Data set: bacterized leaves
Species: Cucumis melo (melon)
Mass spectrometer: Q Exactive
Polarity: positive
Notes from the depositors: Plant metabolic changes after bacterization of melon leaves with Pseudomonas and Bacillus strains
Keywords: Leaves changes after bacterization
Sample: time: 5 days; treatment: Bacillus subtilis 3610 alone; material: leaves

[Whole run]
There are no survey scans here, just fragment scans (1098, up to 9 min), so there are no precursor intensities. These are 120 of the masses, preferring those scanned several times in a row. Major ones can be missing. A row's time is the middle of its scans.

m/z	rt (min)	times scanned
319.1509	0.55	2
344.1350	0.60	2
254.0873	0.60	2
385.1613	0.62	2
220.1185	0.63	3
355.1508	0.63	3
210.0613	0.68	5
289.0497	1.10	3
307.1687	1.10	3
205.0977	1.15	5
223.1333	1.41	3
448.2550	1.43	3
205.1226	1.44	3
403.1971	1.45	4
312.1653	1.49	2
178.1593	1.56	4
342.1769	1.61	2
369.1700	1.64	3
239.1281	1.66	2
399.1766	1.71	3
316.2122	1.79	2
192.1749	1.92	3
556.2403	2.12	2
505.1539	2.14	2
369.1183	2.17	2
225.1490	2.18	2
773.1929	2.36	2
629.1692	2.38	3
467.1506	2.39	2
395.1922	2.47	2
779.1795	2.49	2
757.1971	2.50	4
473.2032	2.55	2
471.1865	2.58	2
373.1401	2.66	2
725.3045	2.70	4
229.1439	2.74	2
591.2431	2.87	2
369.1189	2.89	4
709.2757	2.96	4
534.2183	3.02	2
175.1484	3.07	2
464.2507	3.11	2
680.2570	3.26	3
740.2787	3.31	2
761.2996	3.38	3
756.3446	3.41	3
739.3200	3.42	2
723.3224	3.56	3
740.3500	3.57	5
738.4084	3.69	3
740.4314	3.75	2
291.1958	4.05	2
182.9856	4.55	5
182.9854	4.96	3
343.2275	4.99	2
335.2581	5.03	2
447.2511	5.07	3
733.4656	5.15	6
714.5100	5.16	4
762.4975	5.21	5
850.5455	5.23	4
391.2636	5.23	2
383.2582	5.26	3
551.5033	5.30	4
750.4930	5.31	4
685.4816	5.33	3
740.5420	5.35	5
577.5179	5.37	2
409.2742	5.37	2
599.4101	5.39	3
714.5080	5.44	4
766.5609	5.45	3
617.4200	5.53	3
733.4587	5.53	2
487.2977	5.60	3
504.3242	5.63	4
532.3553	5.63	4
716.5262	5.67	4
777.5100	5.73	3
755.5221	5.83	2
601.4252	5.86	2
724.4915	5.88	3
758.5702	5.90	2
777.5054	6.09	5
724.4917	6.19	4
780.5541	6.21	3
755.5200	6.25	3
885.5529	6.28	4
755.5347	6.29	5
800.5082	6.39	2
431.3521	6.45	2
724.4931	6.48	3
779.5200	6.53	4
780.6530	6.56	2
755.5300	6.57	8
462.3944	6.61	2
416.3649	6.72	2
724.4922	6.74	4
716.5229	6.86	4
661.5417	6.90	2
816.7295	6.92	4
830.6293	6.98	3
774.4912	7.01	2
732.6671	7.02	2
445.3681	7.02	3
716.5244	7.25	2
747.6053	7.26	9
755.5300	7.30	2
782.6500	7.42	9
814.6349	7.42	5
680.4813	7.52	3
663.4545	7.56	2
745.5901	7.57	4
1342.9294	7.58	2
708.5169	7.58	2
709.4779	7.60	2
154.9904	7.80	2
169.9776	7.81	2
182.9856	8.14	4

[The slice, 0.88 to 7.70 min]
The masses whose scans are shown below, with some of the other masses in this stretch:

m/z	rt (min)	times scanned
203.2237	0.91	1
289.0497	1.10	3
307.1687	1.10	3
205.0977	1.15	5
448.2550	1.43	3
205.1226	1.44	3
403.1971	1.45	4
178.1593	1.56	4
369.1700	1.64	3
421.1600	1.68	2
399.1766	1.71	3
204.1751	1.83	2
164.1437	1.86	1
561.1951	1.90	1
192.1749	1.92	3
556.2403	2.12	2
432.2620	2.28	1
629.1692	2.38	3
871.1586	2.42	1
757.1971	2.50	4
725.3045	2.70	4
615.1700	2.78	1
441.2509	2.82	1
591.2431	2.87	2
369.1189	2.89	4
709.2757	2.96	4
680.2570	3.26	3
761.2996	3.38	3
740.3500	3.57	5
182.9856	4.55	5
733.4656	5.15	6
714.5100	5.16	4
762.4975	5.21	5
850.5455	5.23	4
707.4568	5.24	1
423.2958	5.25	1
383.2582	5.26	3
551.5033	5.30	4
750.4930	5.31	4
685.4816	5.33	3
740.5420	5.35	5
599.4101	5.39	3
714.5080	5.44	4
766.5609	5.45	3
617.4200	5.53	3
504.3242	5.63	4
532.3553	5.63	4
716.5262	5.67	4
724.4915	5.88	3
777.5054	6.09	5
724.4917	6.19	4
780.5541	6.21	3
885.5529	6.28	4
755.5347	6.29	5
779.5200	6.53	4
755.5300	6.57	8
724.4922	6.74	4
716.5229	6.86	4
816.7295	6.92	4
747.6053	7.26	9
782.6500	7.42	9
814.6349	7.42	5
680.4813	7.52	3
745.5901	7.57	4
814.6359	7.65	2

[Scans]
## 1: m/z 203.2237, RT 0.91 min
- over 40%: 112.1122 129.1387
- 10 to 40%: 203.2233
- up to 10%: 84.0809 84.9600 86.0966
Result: Likely formula C10H26N4 ([M+H]+, ion C10H27N4+). Likely class: Organonitrogen compounds.
Peak formulas, by exact mass: 84.0809: C5H10N+ | 86.0966: C5H12N+ (C5H15N3 lost) | 129.1387: C7H17N2+ (C3H10N2 lost) | 203.2233: precursor

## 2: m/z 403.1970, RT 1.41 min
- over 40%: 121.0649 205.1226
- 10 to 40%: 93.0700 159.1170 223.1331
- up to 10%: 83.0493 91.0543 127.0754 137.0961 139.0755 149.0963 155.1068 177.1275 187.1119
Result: Likely formula C19H30O9 ([M+H]+, ion C19H31O9+).
Peak formulas, by exact mass: 83.0493: C5H7O+ | 93.0700: C7H9+ | 121.0649: C8H9O+ | 127.0754: C7H11O2+ | 155.1068: C9H15O2+ | 159.1170: C12H15+ | 177.1275: C12H17O+ | 187.1119: C13H15O+ | 205.1226: C13H17O2+ (C6H14O7 lost) | 223.1331: C13H19O3+ (C6H12O6 lost)

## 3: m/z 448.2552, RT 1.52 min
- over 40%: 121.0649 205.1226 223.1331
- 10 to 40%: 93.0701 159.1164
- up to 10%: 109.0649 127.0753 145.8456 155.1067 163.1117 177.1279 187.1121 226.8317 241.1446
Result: Tentative composition C21H38NO9+.
Peak formulas, by exact mass: 93.0701: C7H9+ | 121.0649: C8H9O+ | 127.0753: C7H11O2+ | 155.1067: C9H15O2+ | 159.1164: C12H15+ | 187.1121: C13H15O+ | 205.1226: C13H17O2+ | 223.1331: C13H19O3+

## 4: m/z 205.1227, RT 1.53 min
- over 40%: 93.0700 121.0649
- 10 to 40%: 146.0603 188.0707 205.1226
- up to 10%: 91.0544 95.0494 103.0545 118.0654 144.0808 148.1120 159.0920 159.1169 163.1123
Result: Composition C13H17O2+; not identified further. A better scan would help confirm this.
Peak formulas, by exact mass: 91.0544: C7H7+ (C6H10O2 lost) | 93.0700: C7H9+ (C6H8O2 lost) | 121.0649: C8H9O+ (C5H8O lost) | 205.1226: precursor

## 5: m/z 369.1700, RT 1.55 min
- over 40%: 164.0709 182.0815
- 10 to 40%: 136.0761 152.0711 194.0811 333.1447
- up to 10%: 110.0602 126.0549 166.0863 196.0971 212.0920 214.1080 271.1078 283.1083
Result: Low-mass fragments fit 152.0711 C8H10NO2+, 136.0761 C8H10NO+. Candidate ion formulas, none certain: C14H29N2O7S+ 0.12. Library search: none.

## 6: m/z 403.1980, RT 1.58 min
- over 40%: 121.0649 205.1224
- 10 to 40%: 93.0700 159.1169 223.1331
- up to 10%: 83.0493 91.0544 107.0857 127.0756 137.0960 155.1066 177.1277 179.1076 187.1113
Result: Likely formula C19H30O9 ([M+H]+, ion C19H31O9+).
Peak formulas, by exact mass: 93.0700: C7H9+ | 121.0649: C8H9O+ | 127.0756: C7H11O2+ | 155.1066: C9H15O2+ | 159.1169: C12H15+ | 187.1113: C13H15O+ | 205.1224: C13H17O2+ (C6H14O7 lost) | 223.1331: C13H19O3+ (C6H12O6 lost)

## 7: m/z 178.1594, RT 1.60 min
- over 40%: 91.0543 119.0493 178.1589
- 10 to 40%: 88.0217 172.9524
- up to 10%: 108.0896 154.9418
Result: Tentative composition C12H20N+. A better scan would help confirm this.

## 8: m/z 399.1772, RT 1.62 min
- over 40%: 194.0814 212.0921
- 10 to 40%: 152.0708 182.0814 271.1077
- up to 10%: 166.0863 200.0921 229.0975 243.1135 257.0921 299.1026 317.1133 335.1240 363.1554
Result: Tentative composition C18H27N2O8+.
Peak formulas, by exact mass: 152.0708: C8H10NO2+ | 166.0863: C9H12NO2+ | 182.0814: C9H12NO3+ | 194.0814: C10H12NO3+ | 212.0921: C10H14NO4+ (C8H13NO4 lost) | 271.1077: C15H15N2O3+ | 299.1026: C16H15N2O4+ | 317.1133: C16H17N2O5+ | 363.1554: C18H23N2O6+ (2 H2O lost)

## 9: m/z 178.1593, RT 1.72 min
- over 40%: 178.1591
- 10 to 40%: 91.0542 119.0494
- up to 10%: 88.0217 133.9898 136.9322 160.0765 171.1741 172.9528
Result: Tentative composition C12H20N+. A better scan would help confirm this.

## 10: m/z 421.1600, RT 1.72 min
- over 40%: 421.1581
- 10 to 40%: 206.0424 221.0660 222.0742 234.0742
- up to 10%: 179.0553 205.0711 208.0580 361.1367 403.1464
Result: Tentative composition C18H26N2NaO8+.
Peak formulas, by exact mass: 179.0553: C6H11O6+ | 205.0711: C8H13O6+ | 206.0424: C8H9NNaO4+ | 208.0580: C8H11NNaO4+ | 221.0660: C8H13O7+ | 222.0742: C9H13NNaO4+ (C9H13NO4 lost) | 234.0742: C10H13NNaO4+ (C8H13NO4 lost) | 361.1367: C16H22N2NaO6+ (C2H4O2 lost) | 403.1464: C18H24N2NaO7+ (H2O lost) | 421.1581: precursor

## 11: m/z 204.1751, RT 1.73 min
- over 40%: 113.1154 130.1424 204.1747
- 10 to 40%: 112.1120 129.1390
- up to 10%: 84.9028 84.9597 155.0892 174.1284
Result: Low-mass fragments fit 174.1284 C12H16N+, 112.1120 C7H14N+. No formula scored well. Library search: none.

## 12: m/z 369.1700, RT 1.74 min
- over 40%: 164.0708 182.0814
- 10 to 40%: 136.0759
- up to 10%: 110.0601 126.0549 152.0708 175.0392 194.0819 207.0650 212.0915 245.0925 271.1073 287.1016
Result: Low-mass fragments fit 136.0759 C8H10NO+. Candidate ion formulas, none certain: C14H29N2O7S+ 0.26. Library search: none.

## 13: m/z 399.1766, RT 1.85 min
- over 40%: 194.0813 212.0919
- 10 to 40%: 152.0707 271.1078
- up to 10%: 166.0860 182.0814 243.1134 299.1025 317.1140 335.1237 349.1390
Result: Likely formula C18H26N2O8 ([M+H]+, ion C18H27N2O8+).
Peak formulas, by exact mass: 152.0707: C8H10NO2+ | 194.0813: C10H12NO3+ | 212.0919: C10H14NO4+ (C8H13NO4 lost) | 271.1078: C15H15N2O3+

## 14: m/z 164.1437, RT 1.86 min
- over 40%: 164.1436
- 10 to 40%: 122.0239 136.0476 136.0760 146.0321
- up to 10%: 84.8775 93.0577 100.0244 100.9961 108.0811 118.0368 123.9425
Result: Tentative composition C11H18N+.

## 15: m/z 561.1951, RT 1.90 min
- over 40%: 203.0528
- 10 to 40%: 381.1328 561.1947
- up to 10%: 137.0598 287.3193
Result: [M+Na]+ of C26H34O12; probably Tanegoside (Not validated), COc1cc(C2OCC(C(OC3OC(CO)C(O)C(O)C3O)c3ccc(O)c(OC)c3)C2CO)ccc1O or a near isomer. Likely class: Lignan glycosides.
Peak formulas, by exact mass: 203.0528: C6H12NaO6+ | 381.1328: C20H22NaO6+ (C6H12O6 lost) | 561.1947: precursor
Candidates for C26H34O12 [M+Na]+, with the chance of each: Tanegoside (Not validated), COc1cc(C2OCC(C(OC3OC(CO)C(O)C(O)C3O)c3ccc(O)c(OC)c3)C2CO)ccc1O: 0.18 | something else: 0.82

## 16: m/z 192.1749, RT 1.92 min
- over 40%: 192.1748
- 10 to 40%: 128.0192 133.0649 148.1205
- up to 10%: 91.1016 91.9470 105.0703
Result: Composition C13H22N+; not identified further. This ion alone may not settle the call.

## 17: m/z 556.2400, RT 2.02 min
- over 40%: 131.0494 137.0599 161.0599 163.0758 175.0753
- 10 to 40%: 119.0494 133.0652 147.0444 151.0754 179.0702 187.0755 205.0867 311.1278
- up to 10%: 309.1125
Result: [M+NH4]+ of C26H34O12; a weak lead is COc1cc(C(OC2OC(CO)C(O)C(O)C2O)C(CO)Oc2ccc(C=CCO)cc2OC)ccc1O or something close to it.
Peak formulas, by exact mass: 119.0494: C8H7O+ | 131.0494: C9H7O+ | 133.0652: C9H9O+ | 137.0599: C8H9O2+ | 147.0444: C9H7O2+ | 151.0754: C9H11O2+ | 161.0599: C10H9O2+ | 163.0758: C10H11O2+ | 175.0753: C11H11O2+ | 179.0702: C10H11O3+ | 187.0755: C12H11O2+ | 205.0867: C12H13O3+

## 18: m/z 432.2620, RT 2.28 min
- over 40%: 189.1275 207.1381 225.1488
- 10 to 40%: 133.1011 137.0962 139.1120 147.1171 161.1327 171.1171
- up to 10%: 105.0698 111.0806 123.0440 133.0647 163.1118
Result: Low-mass fragments fit 171.1171 C13H15+, 161.1327 C12H17+, 147.1171 C11H15+, 139.1120 C9H15O+, 133.1011 C10H13+. Candidate ion formulas, none certain: C21H38NO8+ 0.17. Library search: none.

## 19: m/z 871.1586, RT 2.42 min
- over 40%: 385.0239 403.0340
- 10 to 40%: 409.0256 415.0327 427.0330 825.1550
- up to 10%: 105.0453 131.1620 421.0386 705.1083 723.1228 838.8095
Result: Mass differences fit CH2O2 to 825.1550. Low-mass fragments fit 105.0453 C6H5N2+. No formula scored well. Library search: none.

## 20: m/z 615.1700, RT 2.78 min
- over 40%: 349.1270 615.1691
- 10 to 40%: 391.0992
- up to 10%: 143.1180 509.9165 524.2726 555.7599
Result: Tentative composition C28H32NaO14+.
Peak formulas, by exact mass: 391.0992: C17H20NaO9+ | 615.1691: precursor
Candidates for C28H32O14 [M+Na]+, with the chance of each: Disinapoyl Hexoside, COc1cc(C=CC(=O)OC2OC(CO)C(O)C(O)C2OC(=O)C=Cc2cc(OC)c(O)c(OC)c2)cc(OC)c1O: 0.13 | something else: 0.87

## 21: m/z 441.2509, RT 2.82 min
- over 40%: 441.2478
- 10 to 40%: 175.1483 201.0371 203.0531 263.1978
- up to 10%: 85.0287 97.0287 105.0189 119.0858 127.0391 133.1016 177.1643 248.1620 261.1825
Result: Low-mass fragments fit 133.1016 C10H13+, 119.0858 C9H11+, 105.0189 C3H5O4+, 97.0287 C5H5O2+, 85.0287 C4H5O2+. No formula scored well. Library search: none.

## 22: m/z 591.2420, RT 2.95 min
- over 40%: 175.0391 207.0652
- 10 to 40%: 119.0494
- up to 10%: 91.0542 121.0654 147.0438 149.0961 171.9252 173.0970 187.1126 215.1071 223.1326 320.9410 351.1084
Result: Tentative composition C30H39O12+. This ion alone may not settle the call.
Peak formulas, by exact mass: 119.0494: C8H7O+ | 147.0438: C9H7O2+ | 175.0391: C10H7O3+ | 207.0652: C11H11O4+ | 223.1326: C13H19O3+

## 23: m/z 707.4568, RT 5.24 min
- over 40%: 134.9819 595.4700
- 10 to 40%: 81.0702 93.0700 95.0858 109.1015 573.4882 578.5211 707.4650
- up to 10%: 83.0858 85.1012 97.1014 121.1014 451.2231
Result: Low-mass fragments fit 109.1015 C8H13+, 95.0858 C7H11+, 93.0700 C7H9+, 81.0702 C6H9+. No formula scored well. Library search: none.

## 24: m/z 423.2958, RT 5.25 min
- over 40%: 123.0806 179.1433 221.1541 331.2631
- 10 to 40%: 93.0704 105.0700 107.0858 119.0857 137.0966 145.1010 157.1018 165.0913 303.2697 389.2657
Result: Low-mass fragments fit 157.1018 C12H13+, 145.1010 C11H13+, 137.0966 C9H13O+, 123.0806 C8H11O+, 119.0857 C9H11+, 107.0858 C8H11+, 105.0700 C8H9+, 93.0704 C7H9+. No formula scored well. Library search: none.

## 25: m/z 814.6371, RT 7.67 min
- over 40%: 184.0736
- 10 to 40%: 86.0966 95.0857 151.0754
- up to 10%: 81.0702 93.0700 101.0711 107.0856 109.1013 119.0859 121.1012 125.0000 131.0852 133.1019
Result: phosphatidylcholine; PC 38:2; C46H88NO8P; [M+H]+.
Peak formulas, by exact mass: 81.0702: C6H9+ | 86.0966: C5H12N+ | 93.0700: C7H9+ | 95.0857: C7H11+ | 109.1013: C8H13+ | 121.1012: C9H13+ | 151.0754: C9H11O2+ | 184.0736: C5H15NO4P+

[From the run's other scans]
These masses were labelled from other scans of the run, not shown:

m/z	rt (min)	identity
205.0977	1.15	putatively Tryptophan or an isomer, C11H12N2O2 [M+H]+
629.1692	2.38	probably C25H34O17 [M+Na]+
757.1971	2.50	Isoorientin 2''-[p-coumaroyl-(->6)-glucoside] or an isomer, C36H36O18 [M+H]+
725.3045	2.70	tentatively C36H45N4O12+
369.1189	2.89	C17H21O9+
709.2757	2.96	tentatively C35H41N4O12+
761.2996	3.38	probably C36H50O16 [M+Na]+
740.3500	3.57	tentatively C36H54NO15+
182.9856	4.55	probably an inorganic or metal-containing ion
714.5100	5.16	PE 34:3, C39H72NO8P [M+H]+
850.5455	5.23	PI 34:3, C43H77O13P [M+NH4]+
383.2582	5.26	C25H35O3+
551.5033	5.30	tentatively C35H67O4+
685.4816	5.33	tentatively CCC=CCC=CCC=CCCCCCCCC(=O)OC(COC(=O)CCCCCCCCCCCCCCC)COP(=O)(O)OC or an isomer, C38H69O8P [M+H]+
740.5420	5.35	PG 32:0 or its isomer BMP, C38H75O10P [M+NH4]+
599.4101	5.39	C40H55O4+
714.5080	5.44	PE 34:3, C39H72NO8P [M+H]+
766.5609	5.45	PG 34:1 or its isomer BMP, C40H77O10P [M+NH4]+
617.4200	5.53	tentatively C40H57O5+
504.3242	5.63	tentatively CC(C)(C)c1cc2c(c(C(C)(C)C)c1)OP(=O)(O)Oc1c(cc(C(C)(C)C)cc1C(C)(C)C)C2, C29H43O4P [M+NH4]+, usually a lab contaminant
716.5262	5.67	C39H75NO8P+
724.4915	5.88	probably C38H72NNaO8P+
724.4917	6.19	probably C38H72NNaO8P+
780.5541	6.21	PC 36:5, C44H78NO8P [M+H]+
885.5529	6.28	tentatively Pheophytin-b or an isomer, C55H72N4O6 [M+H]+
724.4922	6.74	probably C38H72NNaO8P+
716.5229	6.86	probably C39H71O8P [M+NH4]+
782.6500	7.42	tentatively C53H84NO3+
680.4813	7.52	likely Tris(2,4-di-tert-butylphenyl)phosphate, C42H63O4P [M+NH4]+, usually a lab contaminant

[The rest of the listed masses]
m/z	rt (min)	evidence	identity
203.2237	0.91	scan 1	probably C10H26N4 [M+H]+
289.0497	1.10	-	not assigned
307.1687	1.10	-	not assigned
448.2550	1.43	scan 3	tentatively C21H38NO9+
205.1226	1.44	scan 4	probably C13H17O2+
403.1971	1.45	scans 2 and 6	probably C19H30O9 [M+H]+
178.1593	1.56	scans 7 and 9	tentatively C12H20N+
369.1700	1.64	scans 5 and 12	not assigned
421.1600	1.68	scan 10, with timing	probably [M+Na]+ of the molecule that gives 399.1766 (C18H26N2O8)
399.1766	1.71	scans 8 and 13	probably C18H26N2O8 [M+H]+
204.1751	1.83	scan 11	not assigned
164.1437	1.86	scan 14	tentatively C11H18N+
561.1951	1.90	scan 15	likely Tanegoside (Not validated) or an isomer, C26H34O12 [M+Na]+
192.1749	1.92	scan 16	probably C13H22N+
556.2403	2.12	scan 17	tentatively COc1cc(C(OC2OC(CO)C(O)C(O)C2O)C(CO)Oc2ccc(C=CCO)cc2OC)ccc1O or an isomer, C26H34O12 [M+NH4]+
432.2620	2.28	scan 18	not assigned
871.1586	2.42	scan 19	not assigned
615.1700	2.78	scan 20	tentatively C28H32NaO14+
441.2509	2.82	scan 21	not assigned
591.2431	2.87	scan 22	tentatively C30H39O12+
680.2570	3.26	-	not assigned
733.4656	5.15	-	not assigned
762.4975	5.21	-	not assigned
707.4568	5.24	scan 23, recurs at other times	not assigned (perhaps background, or a peak's tail)
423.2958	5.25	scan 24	not assigned
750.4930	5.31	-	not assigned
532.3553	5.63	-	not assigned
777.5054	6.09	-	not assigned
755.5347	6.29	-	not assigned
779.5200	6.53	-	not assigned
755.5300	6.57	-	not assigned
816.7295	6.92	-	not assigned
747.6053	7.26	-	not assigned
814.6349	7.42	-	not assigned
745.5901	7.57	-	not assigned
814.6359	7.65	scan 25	PC 38:2, C46H88NO8P [M+H]+

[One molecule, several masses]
- At 1.71 min, 2 masses probably come from one molecule, C18H26N2O8: 399.1766 [M+H]+ and 421.1600 [M+Na]+.